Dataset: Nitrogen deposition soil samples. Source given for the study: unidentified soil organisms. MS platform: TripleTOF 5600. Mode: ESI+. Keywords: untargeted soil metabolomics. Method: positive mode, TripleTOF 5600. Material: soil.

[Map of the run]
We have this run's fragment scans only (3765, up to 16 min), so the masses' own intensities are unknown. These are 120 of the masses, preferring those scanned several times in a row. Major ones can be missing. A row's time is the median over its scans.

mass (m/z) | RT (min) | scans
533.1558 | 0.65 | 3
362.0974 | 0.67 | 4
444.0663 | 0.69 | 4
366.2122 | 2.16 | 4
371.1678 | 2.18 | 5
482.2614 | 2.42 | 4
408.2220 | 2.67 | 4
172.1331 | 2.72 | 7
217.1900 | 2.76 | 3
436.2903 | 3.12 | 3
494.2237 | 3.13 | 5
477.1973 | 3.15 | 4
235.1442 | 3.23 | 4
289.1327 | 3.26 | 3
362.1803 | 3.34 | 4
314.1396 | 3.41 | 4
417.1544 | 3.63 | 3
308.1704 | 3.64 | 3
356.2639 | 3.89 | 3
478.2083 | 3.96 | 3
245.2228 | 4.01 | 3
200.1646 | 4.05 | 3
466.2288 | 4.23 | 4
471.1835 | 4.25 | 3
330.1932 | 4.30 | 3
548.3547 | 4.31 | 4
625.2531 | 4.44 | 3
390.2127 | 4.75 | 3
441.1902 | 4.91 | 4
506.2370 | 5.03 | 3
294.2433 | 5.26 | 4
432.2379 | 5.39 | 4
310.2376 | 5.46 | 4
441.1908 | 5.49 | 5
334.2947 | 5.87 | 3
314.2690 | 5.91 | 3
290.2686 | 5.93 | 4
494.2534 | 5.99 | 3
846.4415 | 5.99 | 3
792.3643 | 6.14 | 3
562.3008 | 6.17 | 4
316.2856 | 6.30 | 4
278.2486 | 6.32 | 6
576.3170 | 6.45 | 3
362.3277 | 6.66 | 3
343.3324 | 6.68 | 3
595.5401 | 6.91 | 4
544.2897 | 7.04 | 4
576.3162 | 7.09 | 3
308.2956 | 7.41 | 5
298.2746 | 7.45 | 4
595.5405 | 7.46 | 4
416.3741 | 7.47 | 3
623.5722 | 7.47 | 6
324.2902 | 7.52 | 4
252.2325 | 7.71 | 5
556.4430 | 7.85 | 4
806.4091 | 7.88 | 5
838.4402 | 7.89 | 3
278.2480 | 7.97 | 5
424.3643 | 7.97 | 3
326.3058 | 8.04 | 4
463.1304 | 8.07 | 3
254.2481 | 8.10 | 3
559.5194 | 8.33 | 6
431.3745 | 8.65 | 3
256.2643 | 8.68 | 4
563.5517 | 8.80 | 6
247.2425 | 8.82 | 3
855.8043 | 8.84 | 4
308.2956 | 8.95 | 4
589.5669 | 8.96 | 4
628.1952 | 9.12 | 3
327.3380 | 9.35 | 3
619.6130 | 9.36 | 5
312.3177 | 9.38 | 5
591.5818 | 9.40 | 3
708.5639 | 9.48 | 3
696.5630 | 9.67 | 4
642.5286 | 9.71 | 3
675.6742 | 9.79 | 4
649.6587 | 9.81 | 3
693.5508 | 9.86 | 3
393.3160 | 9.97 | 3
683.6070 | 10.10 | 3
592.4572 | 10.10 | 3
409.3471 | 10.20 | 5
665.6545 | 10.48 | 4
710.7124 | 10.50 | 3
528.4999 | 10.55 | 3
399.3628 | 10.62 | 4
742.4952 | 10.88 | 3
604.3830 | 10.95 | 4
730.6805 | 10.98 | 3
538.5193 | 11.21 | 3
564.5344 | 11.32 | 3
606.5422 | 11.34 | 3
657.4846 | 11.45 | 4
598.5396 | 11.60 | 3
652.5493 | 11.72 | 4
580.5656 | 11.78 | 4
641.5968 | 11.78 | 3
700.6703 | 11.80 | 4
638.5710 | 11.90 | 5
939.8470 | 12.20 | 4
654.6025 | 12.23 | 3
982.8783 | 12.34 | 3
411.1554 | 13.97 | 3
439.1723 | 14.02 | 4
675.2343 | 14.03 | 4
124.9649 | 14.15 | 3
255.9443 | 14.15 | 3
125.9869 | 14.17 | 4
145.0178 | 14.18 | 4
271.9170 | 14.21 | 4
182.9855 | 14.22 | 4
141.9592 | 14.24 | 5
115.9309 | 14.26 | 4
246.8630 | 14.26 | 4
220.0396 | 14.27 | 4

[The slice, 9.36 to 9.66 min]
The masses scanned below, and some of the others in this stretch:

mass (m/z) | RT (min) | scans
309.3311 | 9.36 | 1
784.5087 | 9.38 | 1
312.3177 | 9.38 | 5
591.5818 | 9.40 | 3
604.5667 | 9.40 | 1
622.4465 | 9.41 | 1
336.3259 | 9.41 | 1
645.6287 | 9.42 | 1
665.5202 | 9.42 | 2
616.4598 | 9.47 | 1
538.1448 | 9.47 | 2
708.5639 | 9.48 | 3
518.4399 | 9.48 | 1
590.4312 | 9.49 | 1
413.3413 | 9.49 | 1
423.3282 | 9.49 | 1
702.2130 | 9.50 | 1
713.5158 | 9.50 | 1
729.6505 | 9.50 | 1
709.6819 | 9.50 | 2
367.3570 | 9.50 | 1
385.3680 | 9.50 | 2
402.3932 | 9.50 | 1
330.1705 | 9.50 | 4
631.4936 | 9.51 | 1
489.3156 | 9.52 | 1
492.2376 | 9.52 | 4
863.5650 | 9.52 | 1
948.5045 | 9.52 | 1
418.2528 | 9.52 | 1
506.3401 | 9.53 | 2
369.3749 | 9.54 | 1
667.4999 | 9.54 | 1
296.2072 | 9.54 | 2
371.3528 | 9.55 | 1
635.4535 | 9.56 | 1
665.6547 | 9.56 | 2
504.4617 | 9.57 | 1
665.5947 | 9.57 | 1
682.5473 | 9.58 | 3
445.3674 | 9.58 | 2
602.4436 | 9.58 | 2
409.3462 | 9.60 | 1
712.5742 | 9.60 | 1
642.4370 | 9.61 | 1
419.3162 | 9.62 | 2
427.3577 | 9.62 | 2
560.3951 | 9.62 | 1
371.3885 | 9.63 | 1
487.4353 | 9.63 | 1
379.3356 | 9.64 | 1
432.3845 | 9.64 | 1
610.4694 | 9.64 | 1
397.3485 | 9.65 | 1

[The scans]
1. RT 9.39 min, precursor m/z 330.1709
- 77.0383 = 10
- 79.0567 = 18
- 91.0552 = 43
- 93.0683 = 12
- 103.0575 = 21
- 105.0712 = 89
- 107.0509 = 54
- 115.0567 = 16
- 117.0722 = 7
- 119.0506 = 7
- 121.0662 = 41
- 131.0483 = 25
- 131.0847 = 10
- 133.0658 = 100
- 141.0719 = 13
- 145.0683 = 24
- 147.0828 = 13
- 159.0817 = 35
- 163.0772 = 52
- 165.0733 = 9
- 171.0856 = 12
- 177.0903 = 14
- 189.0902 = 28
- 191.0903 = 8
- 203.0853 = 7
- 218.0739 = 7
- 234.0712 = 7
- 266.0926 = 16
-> C19H20O4, [M+NH4]+: 2,2`-{Methylenebis[(4,1-phenylene)oxymethylene]}bis(oxirane) or an isomer (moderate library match). c1cc(OCC2CO2)ccc1Cc1ccc(OCC2CO2)cc1.
Fragment ions:
m/z 77.0383 C6H5+
m/z 91.0552 C7H7+
m/z 107.0509 C7H7O+
m/z 121.0662 C8H9O+
m/z 133.0658 C9H9O+
m/z 159.0817 C11H11O+
m/z 163.0772 C10H11O2+
m/z 189.0902 C12H13O2+

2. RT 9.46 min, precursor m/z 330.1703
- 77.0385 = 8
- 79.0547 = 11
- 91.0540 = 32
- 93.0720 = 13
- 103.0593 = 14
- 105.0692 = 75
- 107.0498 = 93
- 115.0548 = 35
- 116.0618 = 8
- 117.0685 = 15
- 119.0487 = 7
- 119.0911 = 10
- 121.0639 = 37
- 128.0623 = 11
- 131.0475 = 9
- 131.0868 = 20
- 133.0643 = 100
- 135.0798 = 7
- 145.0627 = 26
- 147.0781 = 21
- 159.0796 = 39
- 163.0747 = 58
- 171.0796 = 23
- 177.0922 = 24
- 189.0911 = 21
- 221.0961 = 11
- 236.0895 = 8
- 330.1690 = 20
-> [M+NH4]+ of C19H20O4. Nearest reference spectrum 2,2`-{Methylenebis[(4,1-phenylene)oxymethylene]}bis(oxirane), c1cc(OCC2CO2)ccc1Cc1ccc(OCC2CO2)cc1; the fit is partial, so an isomer is as likely.
Fragment ions:
m/z 77.0385 C6H5+
m/z 79.0547 C6H7+
m/z 91.0540 C7H7+
m/z 107.0498 C7H7O+
m/z 115.0548 C9H7+
m/z 117.0685 C9H9+
m/z 121.0639 C8H9O+
m/z 133.0643 C9H9O+
m/z 159.0796 C11H11O+
m/z 163.0747 C10H11O2+
m/z 171.0796 C12H11O+
m/z 189.0911 C12H13O2+
m/z 221.0961 C16H13O+
m/z 330.1690 C19H24NO4+ (precursor)

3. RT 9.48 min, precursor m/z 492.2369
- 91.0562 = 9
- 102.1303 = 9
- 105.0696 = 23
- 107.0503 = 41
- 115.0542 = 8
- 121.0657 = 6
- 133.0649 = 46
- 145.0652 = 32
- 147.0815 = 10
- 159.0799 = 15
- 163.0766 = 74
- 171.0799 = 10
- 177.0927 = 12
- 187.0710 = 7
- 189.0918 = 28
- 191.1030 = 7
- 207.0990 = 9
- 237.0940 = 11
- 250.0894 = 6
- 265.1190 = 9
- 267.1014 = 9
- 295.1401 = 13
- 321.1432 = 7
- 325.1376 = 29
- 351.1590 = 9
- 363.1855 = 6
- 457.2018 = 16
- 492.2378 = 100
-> Ion C29H34NO6+, likely [M+NH4]+ of C29H30O6; structure open.
Fragment ions:
m/z 105.0696 C8H9+
m/z 107.0503 C7H7O+
m/z 115.0542 C9H7+
m/z 121.0657 C8H9O+
m/z 133.0649 C9H9O+
m/z 145.0652 C10H9O+
m/z 147.0815 C10H11O+
m/z 159.0799 C11H11O+
m/z 163.0766 C10H11O2+
m/z 171.0799 C12H11O+
m/z 177.0927 C11H13O2+
m/z 189.0918 C12H13O2+
m/z 267.1014 C17H15O3+
m/z 351.1590 C22H23O4+
m/z 457.2018 C29H29O5+
m/z 492.2378 C29H34NO6+ (precursor)
Candidates for C29H30O6 [M+NH4]+, with the chance of each:
c1ccc(OCC2CO2)c(Cc2cccc(Cc3ccccc3OCC3CO3)c2OCC2CO2)c1 (0.09)
CC(c1ccc(OCC2CO2)cc1)(c1ccc(OCC2CO2)cc1)c1ccc(OCC2CO2)cc1 (0.06)
c1cc(OCC2CO2)ccc1Cc1ccc(Cc2ccc(OCC3CO3)cc2)c(OCC2CO2)c1 (0.04)
not listed (0.81)

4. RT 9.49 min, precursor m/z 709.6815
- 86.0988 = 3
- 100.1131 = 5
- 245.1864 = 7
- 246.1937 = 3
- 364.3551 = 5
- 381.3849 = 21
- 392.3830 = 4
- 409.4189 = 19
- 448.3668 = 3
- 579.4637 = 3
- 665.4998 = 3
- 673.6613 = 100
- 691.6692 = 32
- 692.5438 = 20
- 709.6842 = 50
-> Ion C44H89N2O4+, likely [M+H]+ of C44H88N2O4; structure open. Likely class: Fatty Acyls.
Fragment ions:
m/z 100.1131 C6H14N+
m/z 245.1864 C12H25N2O3+
m/z 364.3551 C24H46NO+
m/z 381.3849 C24H49N2O+
m/z 409.4189 C26H53N2O+
m/z 673.6613 C44H85N2O2+
m/z 691.6692 C44H87N2O3+
m/z 709.6842 C44H89N2O4+ (precursor)
Candidates for C44H88N2O4 [M+H]+, with the chance of each:
CCCCCCC(O)CCCCCCCCCCC(=O)NCCCCCCCCNC(=O)CCCCCCCCCCC(O)CCCCCC (in silico) (0.13)
2-hydroxy-N-[4-(2-hydroxyicosanoylamino)butyl]icosanamide, CCCCCCCCCCCCCCCCCCC(O)C(=O)NCCCCNC(=O)C(O)CCCCCCCCCCCCCCCCCC (0.04)
CCCCCCCCC(O)CCCCCCCCCCC(=O)NCCCCCCNC(=O)CCCCCCCCCCC(O)CCCCCC (in silico) (0.03)
not listed (0.80)

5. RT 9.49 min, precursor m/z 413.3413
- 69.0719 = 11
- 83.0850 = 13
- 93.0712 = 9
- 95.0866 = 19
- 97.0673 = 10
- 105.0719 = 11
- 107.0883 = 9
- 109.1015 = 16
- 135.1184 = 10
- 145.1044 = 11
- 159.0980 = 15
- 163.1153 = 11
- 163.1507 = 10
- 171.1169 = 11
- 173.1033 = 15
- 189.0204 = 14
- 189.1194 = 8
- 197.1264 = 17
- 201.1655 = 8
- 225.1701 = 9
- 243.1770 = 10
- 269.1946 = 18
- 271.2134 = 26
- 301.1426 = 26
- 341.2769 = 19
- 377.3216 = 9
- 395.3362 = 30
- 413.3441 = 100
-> Ion formula probably C28H45O2+.

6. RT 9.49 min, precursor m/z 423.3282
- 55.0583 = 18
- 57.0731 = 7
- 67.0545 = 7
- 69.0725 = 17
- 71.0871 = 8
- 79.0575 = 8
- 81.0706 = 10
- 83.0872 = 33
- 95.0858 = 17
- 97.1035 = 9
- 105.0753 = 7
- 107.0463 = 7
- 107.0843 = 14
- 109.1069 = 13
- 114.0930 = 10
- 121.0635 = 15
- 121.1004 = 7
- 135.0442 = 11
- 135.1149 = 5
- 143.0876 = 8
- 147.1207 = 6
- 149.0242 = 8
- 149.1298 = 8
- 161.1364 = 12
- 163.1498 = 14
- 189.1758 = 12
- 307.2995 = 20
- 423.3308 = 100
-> Low-mass fragments fit 163.1498 C12H19+, 114.0930 C6H12NO+, 95.0858 C7H11+, 83.0872 C6H11+, 81.0706 C6H9+, 71.0871 C5H11+, 67.0545 C5H7+. Formula: undetermined. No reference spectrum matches.

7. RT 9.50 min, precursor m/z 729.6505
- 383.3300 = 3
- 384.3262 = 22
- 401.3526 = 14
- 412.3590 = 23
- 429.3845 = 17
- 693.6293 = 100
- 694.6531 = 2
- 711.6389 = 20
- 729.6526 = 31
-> Ion C46H85N2O4+, likely [M+H]+ of C46H84N2O4; structure open.
Fragment ions:
m/z 384.3262 C26H42NO+
m/z 401.3526 C26H45N2O+
m/z 412.3590 C28H46NO+
m/z 429.3845 C28H49N2O+
m/z 693.6293 C46H81N2O2+
m/z 711.6389 C46H83N2O3+
m/z 729.6526 C46H85N2O4+ (precursor)

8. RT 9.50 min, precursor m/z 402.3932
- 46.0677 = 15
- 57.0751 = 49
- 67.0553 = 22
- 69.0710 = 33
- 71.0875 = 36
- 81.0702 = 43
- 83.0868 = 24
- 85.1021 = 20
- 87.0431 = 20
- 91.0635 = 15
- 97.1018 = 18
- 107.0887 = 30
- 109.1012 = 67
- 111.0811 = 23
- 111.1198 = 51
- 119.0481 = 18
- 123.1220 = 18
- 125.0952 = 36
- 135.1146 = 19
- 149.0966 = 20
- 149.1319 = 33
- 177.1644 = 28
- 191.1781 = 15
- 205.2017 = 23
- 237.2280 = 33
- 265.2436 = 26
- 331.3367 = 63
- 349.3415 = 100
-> Ion formula probably C24H52NO3+. Another ion of the same compound would help confirm this.

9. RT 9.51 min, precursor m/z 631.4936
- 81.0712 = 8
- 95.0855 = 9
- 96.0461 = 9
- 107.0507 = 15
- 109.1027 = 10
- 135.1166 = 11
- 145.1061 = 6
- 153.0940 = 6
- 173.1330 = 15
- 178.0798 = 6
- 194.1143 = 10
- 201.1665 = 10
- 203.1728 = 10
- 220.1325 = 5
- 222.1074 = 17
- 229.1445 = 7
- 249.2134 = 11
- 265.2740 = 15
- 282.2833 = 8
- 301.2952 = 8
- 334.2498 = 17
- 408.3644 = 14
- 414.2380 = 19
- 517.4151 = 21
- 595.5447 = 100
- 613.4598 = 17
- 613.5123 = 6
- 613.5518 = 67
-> Low-mass fragments fit 173.1330 C13H17+, 109.1027 C8H13+, 96.0461 C5H6NO+, 81.0712 C6H9+. Formula: undetermined. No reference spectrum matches.

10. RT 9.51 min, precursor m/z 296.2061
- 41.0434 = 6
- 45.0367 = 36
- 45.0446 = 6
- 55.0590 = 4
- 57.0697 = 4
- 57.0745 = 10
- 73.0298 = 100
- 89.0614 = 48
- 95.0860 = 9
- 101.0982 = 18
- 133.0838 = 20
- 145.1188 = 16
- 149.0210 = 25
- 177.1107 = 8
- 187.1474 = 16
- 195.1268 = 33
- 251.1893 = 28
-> Low-mass fragments fit 95.0860 C7H11+, 89.0614 C4H9O2+, 73.0298 C3H5O2+. Formula: undetermined. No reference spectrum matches.

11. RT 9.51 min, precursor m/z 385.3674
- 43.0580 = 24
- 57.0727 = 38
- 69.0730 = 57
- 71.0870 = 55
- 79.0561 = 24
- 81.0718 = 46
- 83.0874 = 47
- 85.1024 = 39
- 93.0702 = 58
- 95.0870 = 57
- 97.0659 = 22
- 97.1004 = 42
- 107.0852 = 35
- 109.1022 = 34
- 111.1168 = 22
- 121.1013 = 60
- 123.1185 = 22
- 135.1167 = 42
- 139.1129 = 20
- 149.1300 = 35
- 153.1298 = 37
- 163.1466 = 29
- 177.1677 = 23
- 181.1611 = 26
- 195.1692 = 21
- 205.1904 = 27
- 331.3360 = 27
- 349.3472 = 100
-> Ion C24H49O3+, likely [M+H]+ of C24H48O3; structure open.
Fragment ions:
m/z 71.0870 C5H11+
m/z 85.1024 C6H13+
m/z 93.0702 C7H9+
m/z 95.0870 C7H11+
m/z 97.0659 C6H9O+
m/z 97.1004 C7H13+
m/z 107.0852 C8H11+
m/z 109.1022 C8H13+
m/z 111.1168 C8H15+
m/z 121.1013 C9H13+
m/z 123.1185 C9H15+
m/z 135.1167 C10H15+
m/z 139.1129 C9H15O+
m/z 331.3360 C24H43+
m/z 349.3472 C24H45O+
Candidates for C24H48O3 [M+H]+, with the chance of each:
24-hydroxytetracosanoate, O=C(O)CCCCCCCCCCCCCCCCCCCCCCCO (0.19)
8-hydroxytetracosanoic acid, CCCCCCCCCCCCCCCCC(O)CCCCCCC(=O)O (0.04)
not listed (0.77)

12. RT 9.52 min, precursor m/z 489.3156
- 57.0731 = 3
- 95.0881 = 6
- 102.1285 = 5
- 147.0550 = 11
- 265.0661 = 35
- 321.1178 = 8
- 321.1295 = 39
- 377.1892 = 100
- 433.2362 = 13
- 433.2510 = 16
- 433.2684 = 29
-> Ion C29H46O4P+, likely [M+H]+ of C29H45O4P; structure open.

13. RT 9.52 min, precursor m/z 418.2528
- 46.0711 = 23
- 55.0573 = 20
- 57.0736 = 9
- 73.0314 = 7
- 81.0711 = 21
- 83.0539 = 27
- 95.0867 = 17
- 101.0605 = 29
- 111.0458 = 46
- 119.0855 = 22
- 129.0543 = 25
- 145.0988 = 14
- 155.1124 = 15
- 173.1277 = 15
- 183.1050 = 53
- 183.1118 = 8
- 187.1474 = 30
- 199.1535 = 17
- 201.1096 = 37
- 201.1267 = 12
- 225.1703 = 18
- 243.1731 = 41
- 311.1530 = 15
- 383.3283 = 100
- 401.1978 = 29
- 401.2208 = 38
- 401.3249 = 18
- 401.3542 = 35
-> Low-mass fragments fit 111.0458 C6H7O2+, 95.0867 C7H11+, 81.0711 C6H9+. Formula: undetermined. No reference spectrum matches.

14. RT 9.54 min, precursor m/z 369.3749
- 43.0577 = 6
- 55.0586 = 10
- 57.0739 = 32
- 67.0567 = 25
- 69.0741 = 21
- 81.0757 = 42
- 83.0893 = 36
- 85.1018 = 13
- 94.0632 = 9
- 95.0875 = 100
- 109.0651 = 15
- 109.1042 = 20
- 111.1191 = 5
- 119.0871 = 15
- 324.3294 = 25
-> The ion is C24H49O2+. A better scan would help confirm this. Some main peaks are unassigned, so the spectrum may be mixed.

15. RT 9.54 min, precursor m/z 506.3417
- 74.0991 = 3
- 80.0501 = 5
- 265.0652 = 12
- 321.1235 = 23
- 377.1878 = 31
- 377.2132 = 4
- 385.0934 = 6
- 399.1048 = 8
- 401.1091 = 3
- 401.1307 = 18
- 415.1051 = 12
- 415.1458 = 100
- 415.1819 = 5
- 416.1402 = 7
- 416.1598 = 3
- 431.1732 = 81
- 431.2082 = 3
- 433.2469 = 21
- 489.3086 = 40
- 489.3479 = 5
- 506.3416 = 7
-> Appears at about the same time as scan 12, and together they fit one molecule, C29H45O4P, as [M+H]+ there and [M+NH4]+ here. The ion is then C29H49NO4P+.

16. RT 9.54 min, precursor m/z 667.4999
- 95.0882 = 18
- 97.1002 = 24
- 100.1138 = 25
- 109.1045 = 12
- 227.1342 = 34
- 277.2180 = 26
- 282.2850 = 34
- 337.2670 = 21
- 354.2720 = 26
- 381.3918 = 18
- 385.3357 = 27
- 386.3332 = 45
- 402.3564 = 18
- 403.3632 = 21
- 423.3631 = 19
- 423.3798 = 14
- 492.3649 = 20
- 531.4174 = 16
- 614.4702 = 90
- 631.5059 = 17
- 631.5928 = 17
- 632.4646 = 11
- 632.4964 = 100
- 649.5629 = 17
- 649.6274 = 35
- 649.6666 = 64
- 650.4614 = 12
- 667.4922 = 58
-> Mass differences fit H2O + NH3 to 632.4646. Low-mass fragments fit 100.1138 C6H14N+, 97.1002 C7H13+. Formula: undetermined. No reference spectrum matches.

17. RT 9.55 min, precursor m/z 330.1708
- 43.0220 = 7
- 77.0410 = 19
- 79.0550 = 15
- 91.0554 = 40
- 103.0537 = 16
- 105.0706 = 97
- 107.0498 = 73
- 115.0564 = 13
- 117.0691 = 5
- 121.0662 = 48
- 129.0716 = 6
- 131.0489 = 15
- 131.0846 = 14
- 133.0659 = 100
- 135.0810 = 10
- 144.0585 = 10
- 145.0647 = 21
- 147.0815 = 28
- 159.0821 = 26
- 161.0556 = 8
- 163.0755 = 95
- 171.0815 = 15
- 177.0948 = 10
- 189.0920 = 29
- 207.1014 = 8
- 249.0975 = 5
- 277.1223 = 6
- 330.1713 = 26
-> Level 3: C19H20O4 | [M+NH4]+ | 2,2`-{Methylenebis[(4,1-phenylene)oxymethylene]}bis(oxirane) or isomer | c1cc(OCC2CO2)ccc1Cc1ccc(OCC2CO2)cc1.
Fragment ions:
m/z 79.0550 C6H7+
m/z 91.0554 C7H7+
m/z 103.0537 C8H7+
m/z 107.0498 C7H7O+
m/z 117.0691 C9H9+
m/z 121.0662 C8H9O+
m/z 129.0716 C10H9+
m/z 133.0659 C9H9O+
m/z 145.0647 C10H9O+
m/z 147.0815 C10H11O+
m/z 159.0821 C11H11O+
m/z 163.0755 C10H11O2+
m/z 171.0815 C12H11O+
m/z 189.0920 C12H13O2+
m/z 330.1713 C19H24NO4+ (precursor)

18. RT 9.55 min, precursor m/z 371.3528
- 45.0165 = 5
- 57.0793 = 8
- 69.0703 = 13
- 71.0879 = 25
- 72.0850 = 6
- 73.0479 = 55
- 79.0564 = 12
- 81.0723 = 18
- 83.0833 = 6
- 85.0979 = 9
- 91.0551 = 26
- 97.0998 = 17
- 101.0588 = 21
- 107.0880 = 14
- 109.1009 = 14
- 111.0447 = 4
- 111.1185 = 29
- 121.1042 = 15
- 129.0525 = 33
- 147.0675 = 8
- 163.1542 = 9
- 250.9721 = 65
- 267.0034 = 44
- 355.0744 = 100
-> Low-mass fragments fit 163.1542 C6H19N4O+, 111.1185 C8H15+, 97.0998 C7H13+, 91.0551 C7H7+, 69.0703 C5H9+. Formula: undetermined. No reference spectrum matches.

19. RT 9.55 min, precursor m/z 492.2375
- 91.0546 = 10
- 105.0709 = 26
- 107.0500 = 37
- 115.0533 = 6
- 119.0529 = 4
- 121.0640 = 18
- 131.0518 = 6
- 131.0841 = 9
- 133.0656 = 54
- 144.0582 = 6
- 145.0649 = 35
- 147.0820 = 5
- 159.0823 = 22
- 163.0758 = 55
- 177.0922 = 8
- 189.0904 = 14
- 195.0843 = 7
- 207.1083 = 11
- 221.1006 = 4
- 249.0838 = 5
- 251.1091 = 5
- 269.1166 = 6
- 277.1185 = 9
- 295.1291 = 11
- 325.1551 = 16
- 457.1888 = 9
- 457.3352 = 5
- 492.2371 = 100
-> The ion is C29H34NO6+.
Fragment ions:
m/z 91.0546 C7H7+
m/z 105.0709 C8H9+
m/z 107.0500 C7H7O+
m/z 115.0533 C9H7+
m/z 121.0640 C8H9O+
m/z 133.0656 C9H9O+
m/z 145.0649 C10H9O+
m/z 147.0820 C10H11O+
m/z 163.0758 C10H11O2+
m/z 177.0922 C11H13O2+
m/z 189.0904 C12H13O2+
m/z 221.1006 C9H17O6+
m/z 251.1091 C17H15O2+
m/z 269.1166 C17H17O3+
m/z 492.2371 C29H34NO6+ (precursor)

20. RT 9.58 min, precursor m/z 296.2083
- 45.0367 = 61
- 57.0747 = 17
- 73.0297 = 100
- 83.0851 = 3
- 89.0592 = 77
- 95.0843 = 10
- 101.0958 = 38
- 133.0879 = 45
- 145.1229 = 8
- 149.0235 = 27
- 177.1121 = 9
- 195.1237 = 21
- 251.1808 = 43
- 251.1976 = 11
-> The ion is C13H30NO6+.
Fragment ions:
m/z 73.0297 C3H5O2+
m/z 89.0592 C4H9O2+
m/z 95.0843 C7H11+
m/z 101.0958 C6H13O+
m/z 145.1229 C8H17O2+
m/z 177.1121 C8H17O4+
m/z 195.1237 C8H19O5+

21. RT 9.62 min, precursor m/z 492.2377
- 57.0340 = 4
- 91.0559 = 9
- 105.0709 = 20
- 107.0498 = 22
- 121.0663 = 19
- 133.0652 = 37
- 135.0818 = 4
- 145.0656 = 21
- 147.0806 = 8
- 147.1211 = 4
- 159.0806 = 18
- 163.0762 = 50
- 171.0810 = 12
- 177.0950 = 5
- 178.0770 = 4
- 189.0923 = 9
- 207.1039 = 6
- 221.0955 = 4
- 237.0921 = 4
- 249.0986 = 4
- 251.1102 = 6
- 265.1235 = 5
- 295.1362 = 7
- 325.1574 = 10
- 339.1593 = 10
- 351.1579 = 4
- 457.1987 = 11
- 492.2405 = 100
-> Ion C29H34NO6+, likely [M+NH4]+ of C29H30O6; structure open.
Fragment ions:
m/z 57.0340 C3H5O+
m/z 91.0559 C7H7+
m/z 105.0709 C8H9+
m/z 107.0498 C7H7O+
m/z 121.0663 C8H9O+
m/z 133.0652 C9H9O+
m/z 135.0818 C9H11O+
m/z 145.0656 C10H9O+
m/z 147.0806 C10H11O+
m/z 159.0806 C11H11O+
m/z 163.0762 C10H11O2+
m/z 171.0810 C12H11O+
m/z 189.0923 C12H13O2+
m/z 221.0955 C16H13O+
m/z 237.0921 C16H13O2+
m/z 265.1235 C18H17O2+
m/z 325.1574 C24H21O+
m/z 339.1593 C21H23O4+
m/z 351.1579 C22H23O4+
m/z 457.1987 C29H29O5+
m/z 492.2405 C29H34NO6+ (precursor)
Candidates for C29H30O6 [M+NH4]+, with the chance of each:
c1ccc(OCC2CO2)c(Cc2cccc(Cc3ccccc3OCC3CO3)c2OCC2CO2)c1 (0.09)
CC(c1ccc(OCC2CO2)cc1)(c1ccc(OCC2CO2)cc1)c1ccc(OCC2CO2)cc1 (0.06)
c1cc(OCC2CO2)ccc1Cc1ccc(Cc2ccc(OCC3CO3)cc2)c(OCC2CO2)c1 (0.04)
not listed (0.81)

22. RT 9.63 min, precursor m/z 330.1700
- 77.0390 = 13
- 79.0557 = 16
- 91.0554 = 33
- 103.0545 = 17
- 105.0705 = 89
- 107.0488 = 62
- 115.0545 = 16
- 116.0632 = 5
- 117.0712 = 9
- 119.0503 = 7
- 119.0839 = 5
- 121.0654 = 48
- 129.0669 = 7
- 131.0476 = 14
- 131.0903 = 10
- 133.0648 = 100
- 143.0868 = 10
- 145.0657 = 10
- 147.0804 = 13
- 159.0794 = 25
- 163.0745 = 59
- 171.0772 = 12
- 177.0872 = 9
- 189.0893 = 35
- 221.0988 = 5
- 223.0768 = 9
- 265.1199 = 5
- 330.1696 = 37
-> [M+NH4]+ of C19H20O4. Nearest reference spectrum 2,2`-{Methylenebis[(4,1-phenylene)oxymethylene]}bis(oxirane), c1cc(OCC2CO2)ccc1Cc1ccc(OCC2CO2)cc1; the fit is partial, so an isomer is as likely.
Fragment ions:
m/z 77.0390 C6H5+
m/z 79.0557 C6H7+
m/z 91.0554 C7H7+
m/z 103.0545 C8H7+
m/z 107.0488 C7H7O+
m/z 115.0545 C9H7+
m/z 117.0712 C9H9+
m/z 121.0654 C8H9O+
m/z 133.0648 C9H9O+
m/z 143.0868 C11H11+
m/z 145.0657 C10H9O+
m/z 147.0804 C10H11O+
m/z 159.0794 C11H11O+
m/z 163.0745 C10H11O2+
m/z 330.1696 C19H24NO4+ (precursor)

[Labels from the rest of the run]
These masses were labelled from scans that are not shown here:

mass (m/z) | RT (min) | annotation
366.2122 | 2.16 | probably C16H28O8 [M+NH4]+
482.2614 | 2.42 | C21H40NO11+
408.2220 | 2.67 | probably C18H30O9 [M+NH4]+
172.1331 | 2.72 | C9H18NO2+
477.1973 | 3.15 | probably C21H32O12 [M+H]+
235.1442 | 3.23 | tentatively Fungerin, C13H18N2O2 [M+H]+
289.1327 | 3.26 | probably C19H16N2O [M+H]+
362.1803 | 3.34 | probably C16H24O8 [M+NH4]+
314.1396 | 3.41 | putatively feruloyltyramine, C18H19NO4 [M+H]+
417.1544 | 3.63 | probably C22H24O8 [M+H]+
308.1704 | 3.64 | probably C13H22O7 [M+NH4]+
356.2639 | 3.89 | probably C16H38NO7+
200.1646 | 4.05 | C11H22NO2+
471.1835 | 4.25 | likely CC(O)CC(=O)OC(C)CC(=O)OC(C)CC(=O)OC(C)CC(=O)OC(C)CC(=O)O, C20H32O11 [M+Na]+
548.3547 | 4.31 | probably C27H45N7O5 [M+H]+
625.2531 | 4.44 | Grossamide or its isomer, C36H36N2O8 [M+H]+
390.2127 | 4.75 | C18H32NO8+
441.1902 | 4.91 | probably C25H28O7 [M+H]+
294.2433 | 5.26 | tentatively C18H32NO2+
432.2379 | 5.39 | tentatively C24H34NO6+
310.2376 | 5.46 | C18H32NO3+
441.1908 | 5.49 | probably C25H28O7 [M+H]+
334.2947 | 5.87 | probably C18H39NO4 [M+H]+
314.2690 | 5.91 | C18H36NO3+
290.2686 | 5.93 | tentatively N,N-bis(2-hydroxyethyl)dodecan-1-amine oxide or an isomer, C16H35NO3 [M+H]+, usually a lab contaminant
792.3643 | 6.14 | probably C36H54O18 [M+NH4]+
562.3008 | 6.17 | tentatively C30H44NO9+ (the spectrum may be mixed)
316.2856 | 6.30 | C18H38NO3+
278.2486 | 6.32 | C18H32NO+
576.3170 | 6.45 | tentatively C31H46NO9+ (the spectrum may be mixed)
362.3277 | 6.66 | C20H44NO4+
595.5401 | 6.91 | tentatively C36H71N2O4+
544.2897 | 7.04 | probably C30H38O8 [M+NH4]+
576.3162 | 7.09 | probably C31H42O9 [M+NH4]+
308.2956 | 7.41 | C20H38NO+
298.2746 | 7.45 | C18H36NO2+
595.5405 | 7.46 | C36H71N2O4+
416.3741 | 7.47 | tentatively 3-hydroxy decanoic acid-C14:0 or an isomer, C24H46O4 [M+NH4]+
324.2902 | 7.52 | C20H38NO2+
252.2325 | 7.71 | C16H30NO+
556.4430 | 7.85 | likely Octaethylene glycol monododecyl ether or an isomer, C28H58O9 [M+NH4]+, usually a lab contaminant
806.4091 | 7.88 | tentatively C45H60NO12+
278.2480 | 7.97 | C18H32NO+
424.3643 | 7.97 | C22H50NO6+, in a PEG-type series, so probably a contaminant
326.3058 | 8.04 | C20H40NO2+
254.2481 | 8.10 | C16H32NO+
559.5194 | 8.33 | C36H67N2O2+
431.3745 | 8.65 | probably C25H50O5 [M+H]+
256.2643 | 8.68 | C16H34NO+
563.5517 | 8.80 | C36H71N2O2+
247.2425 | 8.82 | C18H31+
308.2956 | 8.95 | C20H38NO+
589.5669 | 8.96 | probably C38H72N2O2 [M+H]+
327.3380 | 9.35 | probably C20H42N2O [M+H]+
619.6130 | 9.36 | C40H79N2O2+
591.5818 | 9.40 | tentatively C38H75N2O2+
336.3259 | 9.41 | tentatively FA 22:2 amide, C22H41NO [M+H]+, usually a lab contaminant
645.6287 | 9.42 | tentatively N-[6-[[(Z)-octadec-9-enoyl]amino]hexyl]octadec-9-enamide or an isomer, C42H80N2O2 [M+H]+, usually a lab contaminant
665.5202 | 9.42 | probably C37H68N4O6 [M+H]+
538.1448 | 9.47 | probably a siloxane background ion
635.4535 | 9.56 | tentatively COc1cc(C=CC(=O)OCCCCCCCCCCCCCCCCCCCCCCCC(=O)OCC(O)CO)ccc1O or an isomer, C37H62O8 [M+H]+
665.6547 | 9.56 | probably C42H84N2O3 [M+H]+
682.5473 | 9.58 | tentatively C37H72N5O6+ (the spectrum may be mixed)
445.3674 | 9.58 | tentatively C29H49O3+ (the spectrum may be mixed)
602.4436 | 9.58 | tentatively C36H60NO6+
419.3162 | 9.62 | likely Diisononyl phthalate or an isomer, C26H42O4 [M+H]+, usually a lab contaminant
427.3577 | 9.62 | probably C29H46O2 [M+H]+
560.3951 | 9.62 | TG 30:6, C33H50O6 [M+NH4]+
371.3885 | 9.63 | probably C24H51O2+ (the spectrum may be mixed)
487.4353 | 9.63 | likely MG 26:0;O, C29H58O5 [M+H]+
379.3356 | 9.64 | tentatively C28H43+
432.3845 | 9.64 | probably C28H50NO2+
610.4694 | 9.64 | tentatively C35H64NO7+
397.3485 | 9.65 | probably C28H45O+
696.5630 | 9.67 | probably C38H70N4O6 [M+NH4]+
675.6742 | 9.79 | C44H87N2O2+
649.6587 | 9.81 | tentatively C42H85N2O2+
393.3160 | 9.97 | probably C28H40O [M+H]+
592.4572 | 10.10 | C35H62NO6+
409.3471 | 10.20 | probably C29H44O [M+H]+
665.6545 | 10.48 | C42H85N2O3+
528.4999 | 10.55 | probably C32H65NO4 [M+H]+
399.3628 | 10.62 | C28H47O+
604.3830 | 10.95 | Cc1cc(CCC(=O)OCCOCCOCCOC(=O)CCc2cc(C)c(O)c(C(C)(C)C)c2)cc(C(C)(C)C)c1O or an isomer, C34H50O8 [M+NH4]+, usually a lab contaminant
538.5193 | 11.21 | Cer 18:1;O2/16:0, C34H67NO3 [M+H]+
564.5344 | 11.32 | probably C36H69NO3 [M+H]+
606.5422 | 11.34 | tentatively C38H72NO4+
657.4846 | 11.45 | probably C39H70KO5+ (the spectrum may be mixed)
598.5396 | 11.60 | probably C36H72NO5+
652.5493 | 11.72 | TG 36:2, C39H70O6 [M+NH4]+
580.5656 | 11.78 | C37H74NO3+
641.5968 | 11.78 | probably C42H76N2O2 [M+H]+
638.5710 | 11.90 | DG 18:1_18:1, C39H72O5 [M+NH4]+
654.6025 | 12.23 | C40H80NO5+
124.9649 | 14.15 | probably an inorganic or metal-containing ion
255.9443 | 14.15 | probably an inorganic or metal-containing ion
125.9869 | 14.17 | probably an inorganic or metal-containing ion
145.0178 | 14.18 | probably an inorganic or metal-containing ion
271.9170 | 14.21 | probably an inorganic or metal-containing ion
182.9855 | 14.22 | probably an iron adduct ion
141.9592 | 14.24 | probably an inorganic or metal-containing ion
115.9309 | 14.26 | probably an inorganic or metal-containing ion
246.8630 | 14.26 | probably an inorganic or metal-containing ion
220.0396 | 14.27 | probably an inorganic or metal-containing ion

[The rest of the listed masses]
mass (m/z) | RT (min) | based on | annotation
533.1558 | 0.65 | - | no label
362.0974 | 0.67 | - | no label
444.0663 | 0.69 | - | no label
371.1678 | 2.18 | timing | probably [M+Na]+ of the molecule that gives 366.2122 (C16H28O8)
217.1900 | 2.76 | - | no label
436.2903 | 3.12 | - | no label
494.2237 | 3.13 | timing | probably [M+NH4]+ of the molecule that gives 477.1973 (C21H32O12)
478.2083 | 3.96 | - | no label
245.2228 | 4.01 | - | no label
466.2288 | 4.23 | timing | probably [M+NH4]+ of the molecule that gives 471.1835 (C20H32O11)
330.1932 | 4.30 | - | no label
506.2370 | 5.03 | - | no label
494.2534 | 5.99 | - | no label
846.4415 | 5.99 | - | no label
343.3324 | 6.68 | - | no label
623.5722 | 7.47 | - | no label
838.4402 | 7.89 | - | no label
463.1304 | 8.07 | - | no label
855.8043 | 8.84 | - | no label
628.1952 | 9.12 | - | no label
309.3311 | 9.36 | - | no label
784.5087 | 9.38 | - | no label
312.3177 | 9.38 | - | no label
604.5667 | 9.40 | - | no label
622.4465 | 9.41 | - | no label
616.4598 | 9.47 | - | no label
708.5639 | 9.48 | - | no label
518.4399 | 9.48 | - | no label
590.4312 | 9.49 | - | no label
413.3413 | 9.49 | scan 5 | tentatively C28H45O2+
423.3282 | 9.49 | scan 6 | no label
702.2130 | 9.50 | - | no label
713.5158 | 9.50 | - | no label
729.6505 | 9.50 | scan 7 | probably C46H84N2O4 [M+H]+
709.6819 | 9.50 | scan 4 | probably C44H88N2O4 [M+H]+
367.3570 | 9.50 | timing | probably [M+H-H2O]+ of the molecule that gives 385.3680 (C24H48O3)
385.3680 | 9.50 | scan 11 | probably C24H48O3 [M+H]+
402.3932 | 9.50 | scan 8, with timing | probably [M+NH4]+ of the molecule that gives 385.3680 (C24H48O3)
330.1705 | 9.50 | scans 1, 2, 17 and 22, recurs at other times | tentatively 2,2`-{Methylenebis[(4,1-phenylene)oxymethylene]}bis(oxirane) or an isomer, C19H20O4 [M+NH4]+, usually a lab contaminant (perhaps background, or a peak's tail)
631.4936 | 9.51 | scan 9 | no label
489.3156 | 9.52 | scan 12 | probably C29H45O4P [M+H]+
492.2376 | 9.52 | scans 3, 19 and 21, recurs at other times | probably C29H30O6 [M+NH4]+ (perhaps background, or a peak's tail)
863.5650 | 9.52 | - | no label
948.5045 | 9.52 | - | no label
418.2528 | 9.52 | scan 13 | no label
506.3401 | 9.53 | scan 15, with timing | probably [M+NH4]+ of the molecule that gives 489.3156 (C29H45O4P)
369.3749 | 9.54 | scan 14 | probably C24H49O2+ (the spectrum may be mixed)
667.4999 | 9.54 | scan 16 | no label
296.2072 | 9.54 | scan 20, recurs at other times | C13H30NO6+ (perhaps background, or a peak's tail)
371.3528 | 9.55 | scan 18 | no label
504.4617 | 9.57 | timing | probably [M+NH4]+ of the molecule that gives 487.4353 (likely MG 26:0;O)
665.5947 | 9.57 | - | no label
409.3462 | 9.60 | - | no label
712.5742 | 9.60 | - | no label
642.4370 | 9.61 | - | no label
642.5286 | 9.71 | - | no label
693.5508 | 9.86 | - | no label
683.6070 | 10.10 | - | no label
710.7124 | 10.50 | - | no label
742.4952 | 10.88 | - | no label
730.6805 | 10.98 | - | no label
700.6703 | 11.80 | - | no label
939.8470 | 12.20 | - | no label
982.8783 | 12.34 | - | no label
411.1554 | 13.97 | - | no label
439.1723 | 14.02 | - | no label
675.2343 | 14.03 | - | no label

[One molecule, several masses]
- At 2.16 min, 2 masses probably come from one molecule, C16H28O8: 366.2122 [M+NH4]+ and 371.1678 [M+Na]+.
- At 3.15 min, 2 masses probably come from one molecule, C21H32O12: 477.1973 [M+H]+ and 494.2237 [M+NH4]+.
- At 4.25 min, 2 masses probably come from one molecule, likely CC(O)CC(=O)OC(C)CC(=O)OC(C)CC(=O)OC(C)CC(=O)OC(C)CC(=O)O (C20H32O11): 471.1835 [M+Na]+ and 466.2288 [M+NH4]+.
- At 9.50 min, 3 masses probably come from one molecule, C24H48O3: 385.3680 [M+H]+, 402.3932 [M+NH4]+ and 367.3570 [M+H-H2O]+.
- At 9.52 min, 2 masses probably come from one molecule, C29H45O4P: 489.3156 [M+H]+ and 506.3401 [M+NH4]+.
- At 9.63 min, 2 masses probably come from one molecule, likely MG 26:0;O (C29H58O5): 487.4353 [M+H]+ and 504.4617 [M+NH4]+.